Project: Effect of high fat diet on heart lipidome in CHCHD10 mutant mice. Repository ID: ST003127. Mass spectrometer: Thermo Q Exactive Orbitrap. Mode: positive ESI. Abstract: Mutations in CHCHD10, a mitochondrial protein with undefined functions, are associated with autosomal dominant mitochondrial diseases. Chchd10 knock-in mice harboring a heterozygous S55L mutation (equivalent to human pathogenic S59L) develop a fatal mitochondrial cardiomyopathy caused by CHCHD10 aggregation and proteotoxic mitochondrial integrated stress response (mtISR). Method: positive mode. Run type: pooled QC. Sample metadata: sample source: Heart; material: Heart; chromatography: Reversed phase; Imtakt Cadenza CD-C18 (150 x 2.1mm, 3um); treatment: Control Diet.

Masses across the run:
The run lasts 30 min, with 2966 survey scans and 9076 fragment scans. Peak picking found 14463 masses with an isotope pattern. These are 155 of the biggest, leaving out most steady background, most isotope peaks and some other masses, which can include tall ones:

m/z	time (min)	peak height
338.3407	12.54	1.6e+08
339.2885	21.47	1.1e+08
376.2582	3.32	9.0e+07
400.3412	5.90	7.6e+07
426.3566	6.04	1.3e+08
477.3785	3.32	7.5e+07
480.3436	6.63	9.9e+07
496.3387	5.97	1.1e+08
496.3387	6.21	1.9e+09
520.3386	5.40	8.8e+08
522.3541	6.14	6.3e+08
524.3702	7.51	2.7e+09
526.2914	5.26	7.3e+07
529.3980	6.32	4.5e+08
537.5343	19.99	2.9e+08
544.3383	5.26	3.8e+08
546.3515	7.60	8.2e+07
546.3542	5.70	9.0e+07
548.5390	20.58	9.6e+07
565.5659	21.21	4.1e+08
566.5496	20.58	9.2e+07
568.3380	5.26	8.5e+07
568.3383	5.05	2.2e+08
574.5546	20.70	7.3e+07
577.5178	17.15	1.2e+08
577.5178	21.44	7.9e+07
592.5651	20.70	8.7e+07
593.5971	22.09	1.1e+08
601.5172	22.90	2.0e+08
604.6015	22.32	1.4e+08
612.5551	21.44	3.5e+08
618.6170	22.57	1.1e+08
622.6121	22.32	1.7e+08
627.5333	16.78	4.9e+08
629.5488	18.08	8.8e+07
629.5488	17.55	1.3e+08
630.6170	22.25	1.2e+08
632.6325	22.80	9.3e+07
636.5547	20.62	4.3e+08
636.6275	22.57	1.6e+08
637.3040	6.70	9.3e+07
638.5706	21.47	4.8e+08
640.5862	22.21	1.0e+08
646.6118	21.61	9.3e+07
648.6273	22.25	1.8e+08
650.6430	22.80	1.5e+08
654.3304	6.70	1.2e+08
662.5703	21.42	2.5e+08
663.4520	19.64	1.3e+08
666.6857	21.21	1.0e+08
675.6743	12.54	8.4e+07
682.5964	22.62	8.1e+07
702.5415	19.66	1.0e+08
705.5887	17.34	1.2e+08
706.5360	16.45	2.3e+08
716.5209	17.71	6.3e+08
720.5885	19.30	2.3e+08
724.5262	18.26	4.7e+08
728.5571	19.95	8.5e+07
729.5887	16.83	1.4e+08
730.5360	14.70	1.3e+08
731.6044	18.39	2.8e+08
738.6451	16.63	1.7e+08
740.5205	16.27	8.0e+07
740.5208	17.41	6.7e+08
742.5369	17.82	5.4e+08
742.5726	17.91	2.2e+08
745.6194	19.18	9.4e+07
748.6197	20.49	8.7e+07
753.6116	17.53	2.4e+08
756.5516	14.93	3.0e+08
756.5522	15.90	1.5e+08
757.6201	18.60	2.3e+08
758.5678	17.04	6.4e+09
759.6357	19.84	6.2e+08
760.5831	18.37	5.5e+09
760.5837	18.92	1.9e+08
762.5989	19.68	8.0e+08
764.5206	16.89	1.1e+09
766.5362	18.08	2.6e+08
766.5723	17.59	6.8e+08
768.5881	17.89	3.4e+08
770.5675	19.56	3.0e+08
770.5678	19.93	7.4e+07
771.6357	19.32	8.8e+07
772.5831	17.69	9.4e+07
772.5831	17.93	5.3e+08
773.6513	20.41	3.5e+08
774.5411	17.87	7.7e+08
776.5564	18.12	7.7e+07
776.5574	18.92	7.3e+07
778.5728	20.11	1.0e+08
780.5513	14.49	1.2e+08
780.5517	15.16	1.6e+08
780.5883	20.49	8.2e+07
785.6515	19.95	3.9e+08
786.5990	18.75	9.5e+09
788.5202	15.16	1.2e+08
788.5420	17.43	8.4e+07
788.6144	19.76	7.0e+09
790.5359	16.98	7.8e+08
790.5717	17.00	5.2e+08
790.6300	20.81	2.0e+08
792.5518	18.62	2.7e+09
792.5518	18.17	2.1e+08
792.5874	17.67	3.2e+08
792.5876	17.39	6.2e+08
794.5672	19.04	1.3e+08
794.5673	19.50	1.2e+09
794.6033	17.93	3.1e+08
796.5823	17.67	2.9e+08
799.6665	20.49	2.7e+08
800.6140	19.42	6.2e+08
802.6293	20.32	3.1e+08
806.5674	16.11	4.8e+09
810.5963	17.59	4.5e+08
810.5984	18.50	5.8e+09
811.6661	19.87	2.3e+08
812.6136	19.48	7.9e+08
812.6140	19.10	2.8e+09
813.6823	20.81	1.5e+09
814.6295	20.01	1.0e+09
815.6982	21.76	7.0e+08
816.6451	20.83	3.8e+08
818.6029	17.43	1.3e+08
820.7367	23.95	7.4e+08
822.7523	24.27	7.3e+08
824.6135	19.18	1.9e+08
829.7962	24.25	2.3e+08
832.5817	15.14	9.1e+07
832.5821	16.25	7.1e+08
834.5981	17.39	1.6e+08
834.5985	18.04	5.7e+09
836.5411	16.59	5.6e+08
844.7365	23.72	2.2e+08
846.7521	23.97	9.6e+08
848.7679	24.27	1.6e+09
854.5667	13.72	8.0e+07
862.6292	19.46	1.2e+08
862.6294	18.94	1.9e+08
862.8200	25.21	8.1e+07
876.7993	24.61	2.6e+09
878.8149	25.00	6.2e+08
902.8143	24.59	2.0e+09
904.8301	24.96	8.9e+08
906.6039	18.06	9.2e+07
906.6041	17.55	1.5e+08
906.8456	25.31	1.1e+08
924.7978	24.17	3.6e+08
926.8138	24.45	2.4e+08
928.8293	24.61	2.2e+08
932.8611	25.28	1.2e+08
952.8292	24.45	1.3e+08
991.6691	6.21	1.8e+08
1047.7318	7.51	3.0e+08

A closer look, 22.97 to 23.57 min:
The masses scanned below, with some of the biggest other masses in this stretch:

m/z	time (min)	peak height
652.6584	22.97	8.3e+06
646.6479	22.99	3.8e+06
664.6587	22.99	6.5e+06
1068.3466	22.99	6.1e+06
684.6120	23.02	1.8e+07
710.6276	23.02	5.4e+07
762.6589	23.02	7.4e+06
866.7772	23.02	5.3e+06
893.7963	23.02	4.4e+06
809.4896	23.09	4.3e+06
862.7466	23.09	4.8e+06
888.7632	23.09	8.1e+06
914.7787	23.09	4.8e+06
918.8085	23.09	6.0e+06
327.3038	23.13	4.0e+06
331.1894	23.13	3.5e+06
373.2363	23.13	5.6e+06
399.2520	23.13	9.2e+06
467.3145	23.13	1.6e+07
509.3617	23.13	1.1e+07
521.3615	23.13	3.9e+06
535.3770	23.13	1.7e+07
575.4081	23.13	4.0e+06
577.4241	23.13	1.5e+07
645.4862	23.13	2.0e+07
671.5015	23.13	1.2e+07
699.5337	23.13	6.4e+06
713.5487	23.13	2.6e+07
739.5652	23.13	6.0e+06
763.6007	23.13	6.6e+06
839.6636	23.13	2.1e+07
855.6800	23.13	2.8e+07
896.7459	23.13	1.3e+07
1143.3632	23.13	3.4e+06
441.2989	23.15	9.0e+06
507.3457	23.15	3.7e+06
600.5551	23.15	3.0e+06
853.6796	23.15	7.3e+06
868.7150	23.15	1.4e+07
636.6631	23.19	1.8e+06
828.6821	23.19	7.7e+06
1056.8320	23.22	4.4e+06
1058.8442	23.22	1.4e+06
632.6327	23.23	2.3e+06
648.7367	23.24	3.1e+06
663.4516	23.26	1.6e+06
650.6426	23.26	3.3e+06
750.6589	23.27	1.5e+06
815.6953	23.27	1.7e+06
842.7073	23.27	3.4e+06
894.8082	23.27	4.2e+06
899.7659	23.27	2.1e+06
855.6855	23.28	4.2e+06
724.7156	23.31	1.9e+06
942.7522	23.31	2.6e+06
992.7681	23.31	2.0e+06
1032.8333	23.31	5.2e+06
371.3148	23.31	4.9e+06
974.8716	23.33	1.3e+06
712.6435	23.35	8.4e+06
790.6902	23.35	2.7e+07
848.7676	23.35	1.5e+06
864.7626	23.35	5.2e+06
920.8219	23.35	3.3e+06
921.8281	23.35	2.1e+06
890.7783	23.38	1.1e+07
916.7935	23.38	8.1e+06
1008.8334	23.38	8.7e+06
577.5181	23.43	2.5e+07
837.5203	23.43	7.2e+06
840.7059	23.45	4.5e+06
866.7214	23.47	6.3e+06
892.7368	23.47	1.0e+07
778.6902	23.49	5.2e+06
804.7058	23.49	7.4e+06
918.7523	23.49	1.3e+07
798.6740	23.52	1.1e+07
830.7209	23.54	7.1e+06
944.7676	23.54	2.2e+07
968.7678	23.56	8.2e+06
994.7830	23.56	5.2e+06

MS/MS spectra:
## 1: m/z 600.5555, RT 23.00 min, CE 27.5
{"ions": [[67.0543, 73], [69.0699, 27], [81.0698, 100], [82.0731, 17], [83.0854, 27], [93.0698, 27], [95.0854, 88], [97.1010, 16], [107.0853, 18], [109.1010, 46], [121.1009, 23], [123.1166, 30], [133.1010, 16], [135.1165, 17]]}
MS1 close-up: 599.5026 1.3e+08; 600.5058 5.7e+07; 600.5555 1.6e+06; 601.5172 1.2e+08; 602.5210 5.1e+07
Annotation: Tentative composition C36H74NO5+. The spectrum may be mixed.
Peak formulas, by exact mass:
- 67.0543: C5H7+
- 69.0699: C5H9+
- 81.0698: C6H9+
- 83.0854: C6H11+
- 93.0698: C7H9+
- 95.0854: C7H11+
- 97.1010: C7H13+
- 107.0853: C8H11+
- 109.1010: C8H13+
- 121.1009: C9H13+
- 123.1166: C9H15+
- 133.1010: C10H13+
- 135.1165: C10H15+

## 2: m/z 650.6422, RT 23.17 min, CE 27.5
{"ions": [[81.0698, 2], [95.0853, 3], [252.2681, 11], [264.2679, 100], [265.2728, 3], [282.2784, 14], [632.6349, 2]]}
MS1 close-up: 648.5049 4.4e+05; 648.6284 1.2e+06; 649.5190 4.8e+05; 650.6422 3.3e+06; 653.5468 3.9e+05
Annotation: [M+H]+ of Cer 18:1;O2/24:0, C42H83NO3 (rule-based lipid annotation). Double-bond positions are not determined.
Peak formulas, by exact mass:
- 252.2681: C17H34N+
- 264.2679: C18H34N+
- 282.2784: C18H36NO+

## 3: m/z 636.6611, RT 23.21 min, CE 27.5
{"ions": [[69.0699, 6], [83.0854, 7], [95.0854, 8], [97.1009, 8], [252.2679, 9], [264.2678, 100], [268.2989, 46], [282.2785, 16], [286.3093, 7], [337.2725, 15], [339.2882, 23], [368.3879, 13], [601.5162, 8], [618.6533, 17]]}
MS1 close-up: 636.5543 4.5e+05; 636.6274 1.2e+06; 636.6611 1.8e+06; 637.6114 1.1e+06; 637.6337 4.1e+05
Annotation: Tentative composition C42H86NO2+. This spectrum alone may not be enough to confirm it.
Peak formulas, by exact mass:
- 69.0699: C5H9+
- 83.0854: C6H11+
- 95.0854: C7H11+
- 97.1009: C7H13+
- 252.2679: C17H34N+
- 264.2678: C18H34N+
- 268.2989: C18H38N+
- 282.2785: C18H36NO+
- 286.3093: C18H40NO+
- 368.3879: C24H50NO+
- 618.6533: C42H84NO+ (H2O lost)

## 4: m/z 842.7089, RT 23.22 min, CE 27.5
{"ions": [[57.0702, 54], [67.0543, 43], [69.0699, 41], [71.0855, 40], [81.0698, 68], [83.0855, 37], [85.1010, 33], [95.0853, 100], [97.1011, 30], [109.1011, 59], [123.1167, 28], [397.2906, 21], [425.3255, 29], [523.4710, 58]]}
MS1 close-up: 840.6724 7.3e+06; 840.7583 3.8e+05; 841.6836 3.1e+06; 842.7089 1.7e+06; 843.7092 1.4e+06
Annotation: Tentative composition C53H94NO6+.

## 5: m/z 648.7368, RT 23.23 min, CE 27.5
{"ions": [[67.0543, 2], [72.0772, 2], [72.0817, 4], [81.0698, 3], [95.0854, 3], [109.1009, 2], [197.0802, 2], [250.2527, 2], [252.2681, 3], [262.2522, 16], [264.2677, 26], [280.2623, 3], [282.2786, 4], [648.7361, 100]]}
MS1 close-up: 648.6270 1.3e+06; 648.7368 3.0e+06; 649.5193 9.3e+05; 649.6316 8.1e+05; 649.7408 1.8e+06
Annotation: By mass alone: 109.1009 C8H13+, 95.0854 C7H11+, 81.0698 C6H9+, 67.0543 C5H7+. Tentative formulas, best first: C45H94N+ 0.46. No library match.

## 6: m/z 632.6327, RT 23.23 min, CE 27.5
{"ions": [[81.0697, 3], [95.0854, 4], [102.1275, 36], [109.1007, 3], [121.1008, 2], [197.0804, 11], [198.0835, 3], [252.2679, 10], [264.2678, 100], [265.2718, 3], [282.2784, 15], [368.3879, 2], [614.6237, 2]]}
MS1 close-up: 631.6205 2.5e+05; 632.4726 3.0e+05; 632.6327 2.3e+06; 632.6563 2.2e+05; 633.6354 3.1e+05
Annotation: Level 3: Cer 18:1;O2/24:0 | C42H83NO3 | [M+H-H2O]+.
Peak formulas, by exact mass:
- 102.1275: C6H16N+
- 252.2679: C17H34N+
- 264.2678: C18H34N+
- 282.2784: C18H36NO+

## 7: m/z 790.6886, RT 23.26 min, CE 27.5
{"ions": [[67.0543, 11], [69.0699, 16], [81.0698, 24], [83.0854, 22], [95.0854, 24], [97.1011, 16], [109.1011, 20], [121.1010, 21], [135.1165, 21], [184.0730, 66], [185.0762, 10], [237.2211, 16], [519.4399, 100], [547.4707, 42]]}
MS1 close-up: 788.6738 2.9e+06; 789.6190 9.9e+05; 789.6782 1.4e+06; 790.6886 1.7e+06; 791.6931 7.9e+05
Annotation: Lipid: TG 46:3 (C49H88O6, [M+NH4]+). Sum composition; the individual chains are not resolved.
Peak formulas, by exact mass:
- 67.0543: C5H7+
- 69.0699: C5H9+
- 81.0698: C6H9+
- 83.0854: C6H11+
- 95.0854: C7H11+
- 97.1011: C7H13+
- 109.1011: C8H13+
- 121.1010: C9H13+
- 135.1165: C10H15+
- 237.2211: C16H29O+
- 519.4399: C33H59O4+
- 547.4707: C35H63O4+

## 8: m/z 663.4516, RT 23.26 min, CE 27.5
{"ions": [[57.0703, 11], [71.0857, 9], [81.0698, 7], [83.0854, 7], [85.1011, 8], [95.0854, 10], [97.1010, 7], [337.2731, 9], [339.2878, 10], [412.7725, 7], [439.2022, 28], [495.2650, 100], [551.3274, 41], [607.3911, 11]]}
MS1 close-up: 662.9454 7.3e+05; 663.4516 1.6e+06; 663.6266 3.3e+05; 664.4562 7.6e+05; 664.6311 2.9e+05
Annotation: Tentative composition C42H64O4P+. This spectrum alone may not be enough to confirm it.
Chance of each structure for C42H63O4P [M+H]+:
- Tris(2,4-di-tert-butylphenyl)phosphate, CC(C)(C)c1ccc(OP(=O)(Oc2ccc(C(C)(C)C)cc2C(C)(C)C)Oc2ccc(C(C)(C)C)cc2C(C)(C)C)c(C(C)(C)C)c1: 0.28
- something else: 0.72
Peak formulas, by exact mass:
- 57.0703: C4H9+
- 71.0857: C5H11+
- 81.0698: C6H9+
- 83.0854: C6H11+
- 85.1011: C6H13+
- 95.0854: C7H11+
- 97.1010: C7H13+
- 439.2022: C26H32O4P+
- 495.2650: C30H40O4P+
- 551.3274: C34H48O4P+
- 607.3911: C38H56O4P+ (C4H8 lost)

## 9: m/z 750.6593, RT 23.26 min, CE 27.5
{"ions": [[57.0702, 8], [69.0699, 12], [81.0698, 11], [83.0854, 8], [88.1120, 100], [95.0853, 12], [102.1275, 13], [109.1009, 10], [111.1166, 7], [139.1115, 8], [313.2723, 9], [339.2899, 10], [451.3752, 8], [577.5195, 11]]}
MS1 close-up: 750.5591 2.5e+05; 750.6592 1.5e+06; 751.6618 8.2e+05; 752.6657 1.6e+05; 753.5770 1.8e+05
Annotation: Tentative composition C46H88NO6+.
Peak formulas, by exact mass:
- 57.0702: C4H9+
- 69.0699: C5H9+
- 81.0698: C6H9+
- 83.0854: C6H11+
- 95.0853: C7H11+
- 109.1009: C8H13+
- 111.1166: C8H15+
- 139.1115: C9H15O+
- 313.2723: C19H37O3+
- 339.2899: C21H39O3+
- 577.5195: C37H69O4+

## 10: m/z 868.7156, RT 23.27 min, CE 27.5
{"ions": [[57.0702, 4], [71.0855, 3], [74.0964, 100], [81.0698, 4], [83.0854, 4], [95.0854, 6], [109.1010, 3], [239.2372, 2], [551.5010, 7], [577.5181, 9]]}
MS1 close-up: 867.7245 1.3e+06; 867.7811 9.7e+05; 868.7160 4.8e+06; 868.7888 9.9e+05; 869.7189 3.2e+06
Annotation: By mass alone: 95.0854 C7H11+, 74.0964 C4H12N+. No formula scored well. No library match.

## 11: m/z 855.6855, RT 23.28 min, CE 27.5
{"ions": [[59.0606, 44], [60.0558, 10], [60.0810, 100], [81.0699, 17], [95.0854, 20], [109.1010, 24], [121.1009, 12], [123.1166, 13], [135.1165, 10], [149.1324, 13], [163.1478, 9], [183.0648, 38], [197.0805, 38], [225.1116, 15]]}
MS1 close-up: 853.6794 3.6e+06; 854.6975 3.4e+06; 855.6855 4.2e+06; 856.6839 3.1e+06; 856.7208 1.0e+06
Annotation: By mass alone: 163.1478 C12H19+, 149.1324 C11H17+, 135.1165 C10H15+, 123.1166 C9H15+, 121.1009 C9H13+, 109.1010 C8H13+, 95.0854 C7H11+, 81.0699 C6H9+, 60.0810 C3H10N+, 59.0606 C2H7N2+. No formula scored well. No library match.

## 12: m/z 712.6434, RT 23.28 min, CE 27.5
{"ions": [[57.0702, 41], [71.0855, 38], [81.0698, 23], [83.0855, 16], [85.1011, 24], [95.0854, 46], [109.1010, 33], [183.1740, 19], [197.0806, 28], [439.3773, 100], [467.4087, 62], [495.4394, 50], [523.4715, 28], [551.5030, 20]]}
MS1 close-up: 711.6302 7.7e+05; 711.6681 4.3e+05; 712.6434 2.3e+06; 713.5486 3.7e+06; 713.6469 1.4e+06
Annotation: triacylglycerol; TG 40:0; C43H82O6; [M+NH4]+.
Peak formulas, by exact mass:
- 57.0702: C4H9+
- 71.0855: C5H11+
- 81.0698: C6H9+
- 83.0855: C6H11+
- 85.1011: C6H13+
- 95.0854: C7H11+
- 109.1010: C8H13+
- 183.1740: C12H23O+
- 197.0806: C10H13O4+
- 439.3773: C27H51O4+
- 467.4087: C29H55O4+
- 495.4394: C31H59O4+
- 523.4715: C33H63O4+
- 551.5030: C35H67O4+

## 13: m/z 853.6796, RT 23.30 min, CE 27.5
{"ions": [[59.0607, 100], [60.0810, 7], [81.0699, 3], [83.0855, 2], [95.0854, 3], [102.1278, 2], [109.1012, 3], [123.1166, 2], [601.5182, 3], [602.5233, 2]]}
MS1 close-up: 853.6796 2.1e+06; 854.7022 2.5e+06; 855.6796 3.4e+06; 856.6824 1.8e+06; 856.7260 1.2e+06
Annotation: By mass alone: 60.0810 C3H10N+, 59.0607 C2H7N2+. No formula scored well. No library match.

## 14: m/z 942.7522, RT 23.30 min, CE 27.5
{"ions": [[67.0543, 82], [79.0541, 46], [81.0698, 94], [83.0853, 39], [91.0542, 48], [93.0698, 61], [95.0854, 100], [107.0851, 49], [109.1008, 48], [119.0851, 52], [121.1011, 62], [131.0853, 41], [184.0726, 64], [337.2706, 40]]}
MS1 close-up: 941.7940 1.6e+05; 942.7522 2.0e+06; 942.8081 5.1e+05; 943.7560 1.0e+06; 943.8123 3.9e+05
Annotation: Level 4: C61H100NO6+.
Peak formulas, by exact mass:
- 67.0543: C5H7+
- 79.0541: C6H7+
- 81.0698: C6H9+
- 83.0853: C6H11+
- 91.0542: C7H7+
- 93.0698: C7H9+
- 95.0854: C7H11+
- 107.0851: C8H11+
- 109.1008: C8H13+
- 119.0851: C9H11+
- 121.1011: C9H13+
- 131.0853: C10H11+

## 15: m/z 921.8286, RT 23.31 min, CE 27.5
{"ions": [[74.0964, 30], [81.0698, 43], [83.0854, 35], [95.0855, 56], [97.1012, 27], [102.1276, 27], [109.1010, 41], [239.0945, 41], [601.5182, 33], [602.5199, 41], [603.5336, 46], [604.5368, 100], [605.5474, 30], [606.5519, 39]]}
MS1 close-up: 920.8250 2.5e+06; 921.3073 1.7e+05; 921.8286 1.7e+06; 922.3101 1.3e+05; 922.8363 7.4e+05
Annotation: Tentative composition C57H110NO7+. The selected precursor is its M+1 isotope peak.

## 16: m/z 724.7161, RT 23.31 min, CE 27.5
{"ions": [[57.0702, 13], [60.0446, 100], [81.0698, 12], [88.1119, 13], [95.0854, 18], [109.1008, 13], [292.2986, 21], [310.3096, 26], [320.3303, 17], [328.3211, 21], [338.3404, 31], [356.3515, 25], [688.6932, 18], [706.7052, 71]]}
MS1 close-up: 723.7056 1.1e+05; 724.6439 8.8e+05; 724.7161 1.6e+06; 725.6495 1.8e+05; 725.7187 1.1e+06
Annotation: C46H94NO4+; most likely C46H93NO4 as [M+H]+. No structure assigned. Class: Sphingolipids.
Peak formulas, by exact mass:
- 57.0702: C4H9+
- 60.0446: C2H6NO+
- 81.0698: C6H9+
- 88.1119: C5H14N+
- 95.0854: C7H11+
- 109.1008: C8H13+
- 292.2986: C20H38N+
- 310.3096: C20H40NO+
- 320.3303: C22H42N+
- 328.3211: C20H42NO2+
- 338.3404: C22H44NO+
- 356.3515: C22H46NO2+
- 688.6932: C46H90NO2+ (2 H2O lost)
- 706.7052: C46H92NO3+ (H2O lost)

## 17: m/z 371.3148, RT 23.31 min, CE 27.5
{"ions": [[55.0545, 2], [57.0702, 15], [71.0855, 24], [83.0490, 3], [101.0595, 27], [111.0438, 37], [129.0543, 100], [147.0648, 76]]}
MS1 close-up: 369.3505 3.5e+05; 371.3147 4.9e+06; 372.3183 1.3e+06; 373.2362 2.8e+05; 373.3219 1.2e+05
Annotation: Putatively Di(2-ethylhexyl) adipate (C22H42O4, [M+H]+): C(C)C(CCCC)COC(=O)CCCCC(=O)OCC(CC)CCCC Isomers are not excluded. (Lipids and lipid-like molecules / Fatty Acyls).
Peak formulas, by exact mass:
- 55.0545: C4H7+
- 57.0702: C4H9+ from *CCCC
- 71.0855: C5H11+
- 101.0595: C5H9O2+
- 111.0438: C6H7O2+
- 129.0543: C6H9O3+
- 147.0648: C6H11O4+

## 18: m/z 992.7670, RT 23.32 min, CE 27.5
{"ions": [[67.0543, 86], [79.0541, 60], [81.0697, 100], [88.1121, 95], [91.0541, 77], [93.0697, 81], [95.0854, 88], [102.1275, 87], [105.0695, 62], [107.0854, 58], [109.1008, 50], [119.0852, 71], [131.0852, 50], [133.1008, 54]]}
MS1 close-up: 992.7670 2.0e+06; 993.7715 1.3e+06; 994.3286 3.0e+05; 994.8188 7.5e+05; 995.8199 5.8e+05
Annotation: Ion formula C65H102NO6+; adduct and structure open. Class: Glycerolipids.
Peak formulas, by exact mass:
- 67.0543: C5H7+
- 79.0541: C6H7+
- 81.0697: C6H9+
- 91.0541: C7H7+
- 93.0697: C7H9+
- 95.0854: C7H11+
- 105.0695: C8H9+
- 107.0854: C8H11+
- 109.1008: C8H13+
- 119.0852: C9H11+
- 131.0852: C10H11+
- 133.1008: C10H13+

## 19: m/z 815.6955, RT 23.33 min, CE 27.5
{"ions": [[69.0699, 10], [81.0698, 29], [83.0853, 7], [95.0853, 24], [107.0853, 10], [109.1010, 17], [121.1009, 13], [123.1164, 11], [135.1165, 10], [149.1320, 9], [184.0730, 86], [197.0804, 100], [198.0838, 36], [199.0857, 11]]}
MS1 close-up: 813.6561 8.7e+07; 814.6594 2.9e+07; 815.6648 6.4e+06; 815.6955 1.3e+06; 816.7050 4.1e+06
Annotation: By mass alone: 149.1320 C11H17+, 135.1165 C10H15+, 123.1164 C9H15+, 121.1009 C9H13+, 109.1010 C8H13+, 107.0853 C8H11+, 95.0853 C7H11+, 83.0853 C6H11+, 81.0698 C6H9+, 69.0699 C5H9+. No formula scored well. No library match. The spectrum may be mixed.

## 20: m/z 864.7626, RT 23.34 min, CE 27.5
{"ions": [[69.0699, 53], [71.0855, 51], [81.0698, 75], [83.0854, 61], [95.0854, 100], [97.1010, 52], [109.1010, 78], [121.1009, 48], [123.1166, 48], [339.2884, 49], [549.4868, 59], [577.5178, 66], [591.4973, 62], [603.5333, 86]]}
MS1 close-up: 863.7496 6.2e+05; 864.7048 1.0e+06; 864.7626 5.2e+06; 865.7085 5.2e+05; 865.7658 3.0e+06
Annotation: Ion formula C53H102NO7+; adduct and structure open.
Peak formulas, by exact mass:
- 69.0699: C5H9+
- 71.0855: C5H11+
- 81.0698: C6H9+
- 83.0854: C6H11+
- 95.0854: C7H11+
- 97.1010: C7H13+
- 109.1010: C8H13+
- 121.1009: C9H13+
- 123.1166: C9H15+
- 339.2884: C21H39O3+
- 549.4868: C35H65O4+
- 577.5178: C37H69O4+
- 591.4973: C37H67O5+
- 603.5333: C39H71O4+

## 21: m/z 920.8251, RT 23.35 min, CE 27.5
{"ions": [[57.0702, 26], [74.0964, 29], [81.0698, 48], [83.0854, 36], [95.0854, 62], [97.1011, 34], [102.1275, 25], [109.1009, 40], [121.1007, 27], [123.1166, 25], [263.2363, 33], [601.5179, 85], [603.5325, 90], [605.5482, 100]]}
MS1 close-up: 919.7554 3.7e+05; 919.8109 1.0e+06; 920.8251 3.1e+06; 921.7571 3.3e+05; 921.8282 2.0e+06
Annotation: Tentative composition C57H110NO7+. A better scan would help confirm this.
Peak formulas, by exact mass:
- 57.0702: C4H9+
- 81.0698: C6H9+
- 83.0854: C6H11+
- 95.0854: C7H11+
- 97.1011: C7H13+
- 109.1009: C8H13+
- 121.1007: C9H13+
- 123.1166: C9H15+
- 263.2363: C18H31O+
- 603.5325: C39H71O4+
- 605.5482: C39H73O4+

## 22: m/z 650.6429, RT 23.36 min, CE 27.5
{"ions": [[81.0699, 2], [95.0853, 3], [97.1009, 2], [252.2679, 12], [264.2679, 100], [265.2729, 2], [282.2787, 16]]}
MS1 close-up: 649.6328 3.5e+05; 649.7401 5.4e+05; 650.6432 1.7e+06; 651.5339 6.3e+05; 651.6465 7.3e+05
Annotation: Level 3: Cer 18:1;O2/24:0 | C42H83NO3 | [M+H]+. Double-bond positions are not determined.
Peak formulas, by exact mass:
- 252.2679: C17H34N+
- 264.2679: C18H34N+
- 282.2787: C18H36NO+

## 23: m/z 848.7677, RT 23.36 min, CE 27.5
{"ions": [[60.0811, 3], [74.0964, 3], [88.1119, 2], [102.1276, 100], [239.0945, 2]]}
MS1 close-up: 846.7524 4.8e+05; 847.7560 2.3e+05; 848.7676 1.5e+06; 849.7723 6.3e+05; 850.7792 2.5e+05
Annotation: Ion formula C53H102NO6+; adduct and structure open. Class: Glycerolipids.

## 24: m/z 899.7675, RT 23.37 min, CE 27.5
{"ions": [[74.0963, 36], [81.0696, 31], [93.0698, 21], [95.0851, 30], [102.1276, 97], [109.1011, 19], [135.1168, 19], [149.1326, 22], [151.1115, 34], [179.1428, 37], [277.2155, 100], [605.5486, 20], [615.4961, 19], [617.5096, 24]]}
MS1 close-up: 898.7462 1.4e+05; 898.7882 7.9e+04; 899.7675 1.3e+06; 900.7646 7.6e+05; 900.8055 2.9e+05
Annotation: By mass alone: 151.1115 C10H15O+, 149.1326 C11H17+, 135.1168 C10H15+, 109.1011 C8H13+, 102.1276 C6H16N+, 95.0851 C7H11+, 93.0698 C7H9+, 81.0696 C6H9+, 74.0963 C4H12N+. No formula scored well. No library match.

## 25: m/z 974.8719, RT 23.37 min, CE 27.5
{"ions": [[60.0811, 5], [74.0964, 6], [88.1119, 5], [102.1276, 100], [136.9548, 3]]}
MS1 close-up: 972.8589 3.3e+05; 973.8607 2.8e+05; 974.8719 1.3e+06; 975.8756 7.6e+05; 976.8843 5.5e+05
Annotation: By mass alone: 102.1276 C6H16N+, 74.0964 C4H12N+. No formula scored well. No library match.

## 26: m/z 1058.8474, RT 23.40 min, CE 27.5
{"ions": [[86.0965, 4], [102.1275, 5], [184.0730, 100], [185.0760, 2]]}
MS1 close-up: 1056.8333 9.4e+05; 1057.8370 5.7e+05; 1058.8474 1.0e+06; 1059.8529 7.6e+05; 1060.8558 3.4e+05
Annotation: Tentatively the lipid PC 56:6 (C64H116NO8P, [M+H]+).
Peak formulas, by exact mass:
- 86.0965: C5H12N+
- 102.1275: C6H16N+

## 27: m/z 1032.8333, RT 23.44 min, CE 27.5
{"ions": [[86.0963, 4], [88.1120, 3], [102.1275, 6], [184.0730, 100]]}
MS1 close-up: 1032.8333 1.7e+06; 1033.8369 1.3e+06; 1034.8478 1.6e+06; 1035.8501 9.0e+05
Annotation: C62H115NO8P+; most likely C62H114NO8P as [M+H]+. No structure assigned. Class: Glycerophospholipids.
Peak formulas, by exact mass:
- 86.0963: C5H12N+
- 102.1275: C6H16N+

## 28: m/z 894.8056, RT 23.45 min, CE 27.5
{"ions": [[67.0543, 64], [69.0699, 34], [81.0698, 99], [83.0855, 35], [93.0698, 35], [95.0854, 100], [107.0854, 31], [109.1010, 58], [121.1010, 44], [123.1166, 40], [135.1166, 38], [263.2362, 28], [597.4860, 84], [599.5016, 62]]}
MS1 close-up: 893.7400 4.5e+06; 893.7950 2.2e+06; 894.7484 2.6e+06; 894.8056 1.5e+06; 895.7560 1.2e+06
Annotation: By mass alone: 135.1166 C10H15+, 123.1166 C9H15+, 121.1010 C9H13+, 109.1010 C8H13+, 107.0854 C8H11+, 95.0854 C7H11+, 93.0698 C7H9+, 83.0855 C6H11+, 81.0698 C6H9+, 69.0699 C5H9+, 67.0543 C5H7+. No formula scored well. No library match. The spectrum may be mixed.

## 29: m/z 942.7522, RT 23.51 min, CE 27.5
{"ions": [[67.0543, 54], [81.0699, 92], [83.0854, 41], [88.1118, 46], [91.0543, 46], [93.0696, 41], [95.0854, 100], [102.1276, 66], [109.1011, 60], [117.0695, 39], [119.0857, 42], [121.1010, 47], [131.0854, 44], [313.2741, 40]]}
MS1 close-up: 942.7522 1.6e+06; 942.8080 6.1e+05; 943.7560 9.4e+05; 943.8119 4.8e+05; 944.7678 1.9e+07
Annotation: Ion formula C61H100NO6+; adduct and structure open.
Peak formulas, by exact mass:
- 67.0543: C5H7+
- 81.0699: C6H9+
- 83.0854: C6H11+
- 91.0543: C7H7+
- 93.0696: C7H9+
- 95.0854: C7H11+
- 109.1011: C8H13+
- 117.0695: C9H9+
- 119.0857: C9H11+
- 121.1010: C9H13+
- 131.0854: C10H11+
- 313.2741: C19H37O3+

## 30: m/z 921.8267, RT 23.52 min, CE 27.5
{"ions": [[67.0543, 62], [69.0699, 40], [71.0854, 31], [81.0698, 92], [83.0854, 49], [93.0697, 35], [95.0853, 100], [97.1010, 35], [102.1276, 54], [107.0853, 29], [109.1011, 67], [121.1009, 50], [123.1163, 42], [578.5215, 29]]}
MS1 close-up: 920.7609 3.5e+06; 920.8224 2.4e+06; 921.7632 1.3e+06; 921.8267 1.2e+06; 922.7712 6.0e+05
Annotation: Tentative composition C61H109O5+. The spectrum may be mixed.
Peak formulas, by exact mass:
- 67.0543: C5H7+
- 69.0699: C5H9+
- 71.0854: C5H11+
- 81.0698: C6H9+
- 83.0854: C6H11+
- 93.0697: C7H9+
- 95.0853: C7H11+
- 97.1010: C7H13+
- 107.0853: C8H11+
- 109.1011: C8H13+
- 121.1009: C9H13+
- 123.1163: C9H15+

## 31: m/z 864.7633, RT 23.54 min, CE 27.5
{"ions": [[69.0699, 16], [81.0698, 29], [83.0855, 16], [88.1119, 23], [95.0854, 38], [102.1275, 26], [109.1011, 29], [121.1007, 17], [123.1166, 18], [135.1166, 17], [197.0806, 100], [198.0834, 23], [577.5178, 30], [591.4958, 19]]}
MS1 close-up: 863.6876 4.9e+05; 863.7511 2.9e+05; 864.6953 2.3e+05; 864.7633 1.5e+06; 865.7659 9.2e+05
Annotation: Ion formula C53H102NO7+; adduct and structure open. Class: Glycerolipids.
Peak formulas, by exact mass:
- 69.0699: C5H9+
- 81.0698: C6H9+
- 83.0855: C6H11+
- 95.0854: C7H11+
- 109.1011: C8H13+
- 121.1007: C9H13+
- 123.1166: C9H15+
- 135.1166: C10H15+
- 197.0806: C10H13O4+
- 577.5178: C37H69O4+
- 591.4958: C37H67O5+

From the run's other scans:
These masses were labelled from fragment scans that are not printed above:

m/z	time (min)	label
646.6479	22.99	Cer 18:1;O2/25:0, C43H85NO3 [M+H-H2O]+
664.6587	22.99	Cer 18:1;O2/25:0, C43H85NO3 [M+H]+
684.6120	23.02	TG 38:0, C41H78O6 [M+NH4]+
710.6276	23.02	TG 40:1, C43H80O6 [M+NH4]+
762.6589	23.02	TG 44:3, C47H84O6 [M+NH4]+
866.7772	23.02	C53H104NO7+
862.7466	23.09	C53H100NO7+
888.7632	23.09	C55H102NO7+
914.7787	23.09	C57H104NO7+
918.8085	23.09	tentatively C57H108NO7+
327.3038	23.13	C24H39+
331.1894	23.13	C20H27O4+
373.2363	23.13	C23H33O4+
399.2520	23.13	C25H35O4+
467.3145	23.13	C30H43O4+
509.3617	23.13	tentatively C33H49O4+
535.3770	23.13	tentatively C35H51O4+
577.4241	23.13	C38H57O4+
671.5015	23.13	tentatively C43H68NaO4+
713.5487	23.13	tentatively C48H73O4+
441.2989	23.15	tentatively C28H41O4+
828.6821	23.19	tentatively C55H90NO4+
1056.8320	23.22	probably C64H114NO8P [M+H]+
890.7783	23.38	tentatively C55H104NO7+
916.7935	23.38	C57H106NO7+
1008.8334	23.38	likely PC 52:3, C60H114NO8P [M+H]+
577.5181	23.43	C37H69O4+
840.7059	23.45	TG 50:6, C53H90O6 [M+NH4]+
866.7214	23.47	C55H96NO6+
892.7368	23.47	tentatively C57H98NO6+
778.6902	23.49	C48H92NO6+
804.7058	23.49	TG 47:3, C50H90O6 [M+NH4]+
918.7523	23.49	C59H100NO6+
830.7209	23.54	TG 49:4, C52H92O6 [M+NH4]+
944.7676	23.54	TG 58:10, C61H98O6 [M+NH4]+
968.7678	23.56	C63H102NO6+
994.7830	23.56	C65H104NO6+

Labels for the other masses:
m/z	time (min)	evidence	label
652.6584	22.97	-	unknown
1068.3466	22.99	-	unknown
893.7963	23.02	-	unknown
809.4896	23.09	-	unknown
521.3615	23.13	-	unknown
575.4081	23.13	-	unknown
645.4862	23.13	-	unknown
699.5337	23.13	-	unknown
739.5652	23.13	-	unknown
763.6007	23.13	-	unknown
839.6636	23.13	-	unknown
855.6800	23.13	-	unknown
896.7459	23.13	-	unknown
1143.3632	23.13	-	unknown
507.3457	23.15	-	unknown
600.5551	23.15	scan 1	tentatively C36H74NO5+ (the spectrum may be mixed)
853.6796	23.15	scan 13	unknown
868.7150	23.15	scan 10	unknown
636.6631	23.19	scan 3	tentatively C42H86NO2+
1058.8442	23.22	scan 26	tentatively PC 56:6, C64H116NO8P [M+H]+
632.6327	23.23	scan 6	Cer 18:1;O2/24:0, C42H83NO3 [M+H-H2O]+
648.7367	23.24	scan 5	unknown
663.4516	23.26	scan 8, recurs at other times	tentatively C42H64O4P+ (perhaps background, or a peak's tail)
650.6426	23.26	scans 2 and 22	Cer 18:1;O2/24:0, C42H83NO3 [M+H]+
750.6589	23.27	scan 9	tentatively C46H88NO6+
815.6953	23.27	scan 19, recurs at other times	unknown (perhaps background, or a peak's tail)
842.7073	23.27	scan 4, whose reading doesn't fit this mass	unknown
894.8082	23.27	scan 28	unknown
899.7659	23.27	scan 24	unknown
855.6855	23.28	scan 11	unknown
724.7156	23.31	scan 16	probably C46H93NO4 [M+H]+
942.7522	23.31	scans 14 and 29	C61H100NO6+
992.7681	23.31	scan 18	C65H102NO6+
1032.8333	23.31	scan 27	probably C62H114NO8P [M+H]+
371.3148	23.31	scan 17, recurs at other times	putatively Di(2-ethylhexyl) adipate, C22H42O4 [M+H]+, usually a lab contaminant (perhaps background, or a peak's tail)
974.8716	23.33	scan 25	unknown
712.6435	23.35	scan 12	TG 40:0, C43H82O6 [M+NH4]+
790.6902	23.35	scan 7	TG 46:3, C49H88O6 [M+NH4]+
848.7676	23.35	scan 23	C53H102NO6+
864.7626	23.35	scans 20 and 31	C53H102NO7+
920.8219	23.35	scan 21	tentatively C57H110NO7+
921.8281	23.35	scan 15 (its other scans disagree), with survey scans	probably an isotope peak of 920.8219
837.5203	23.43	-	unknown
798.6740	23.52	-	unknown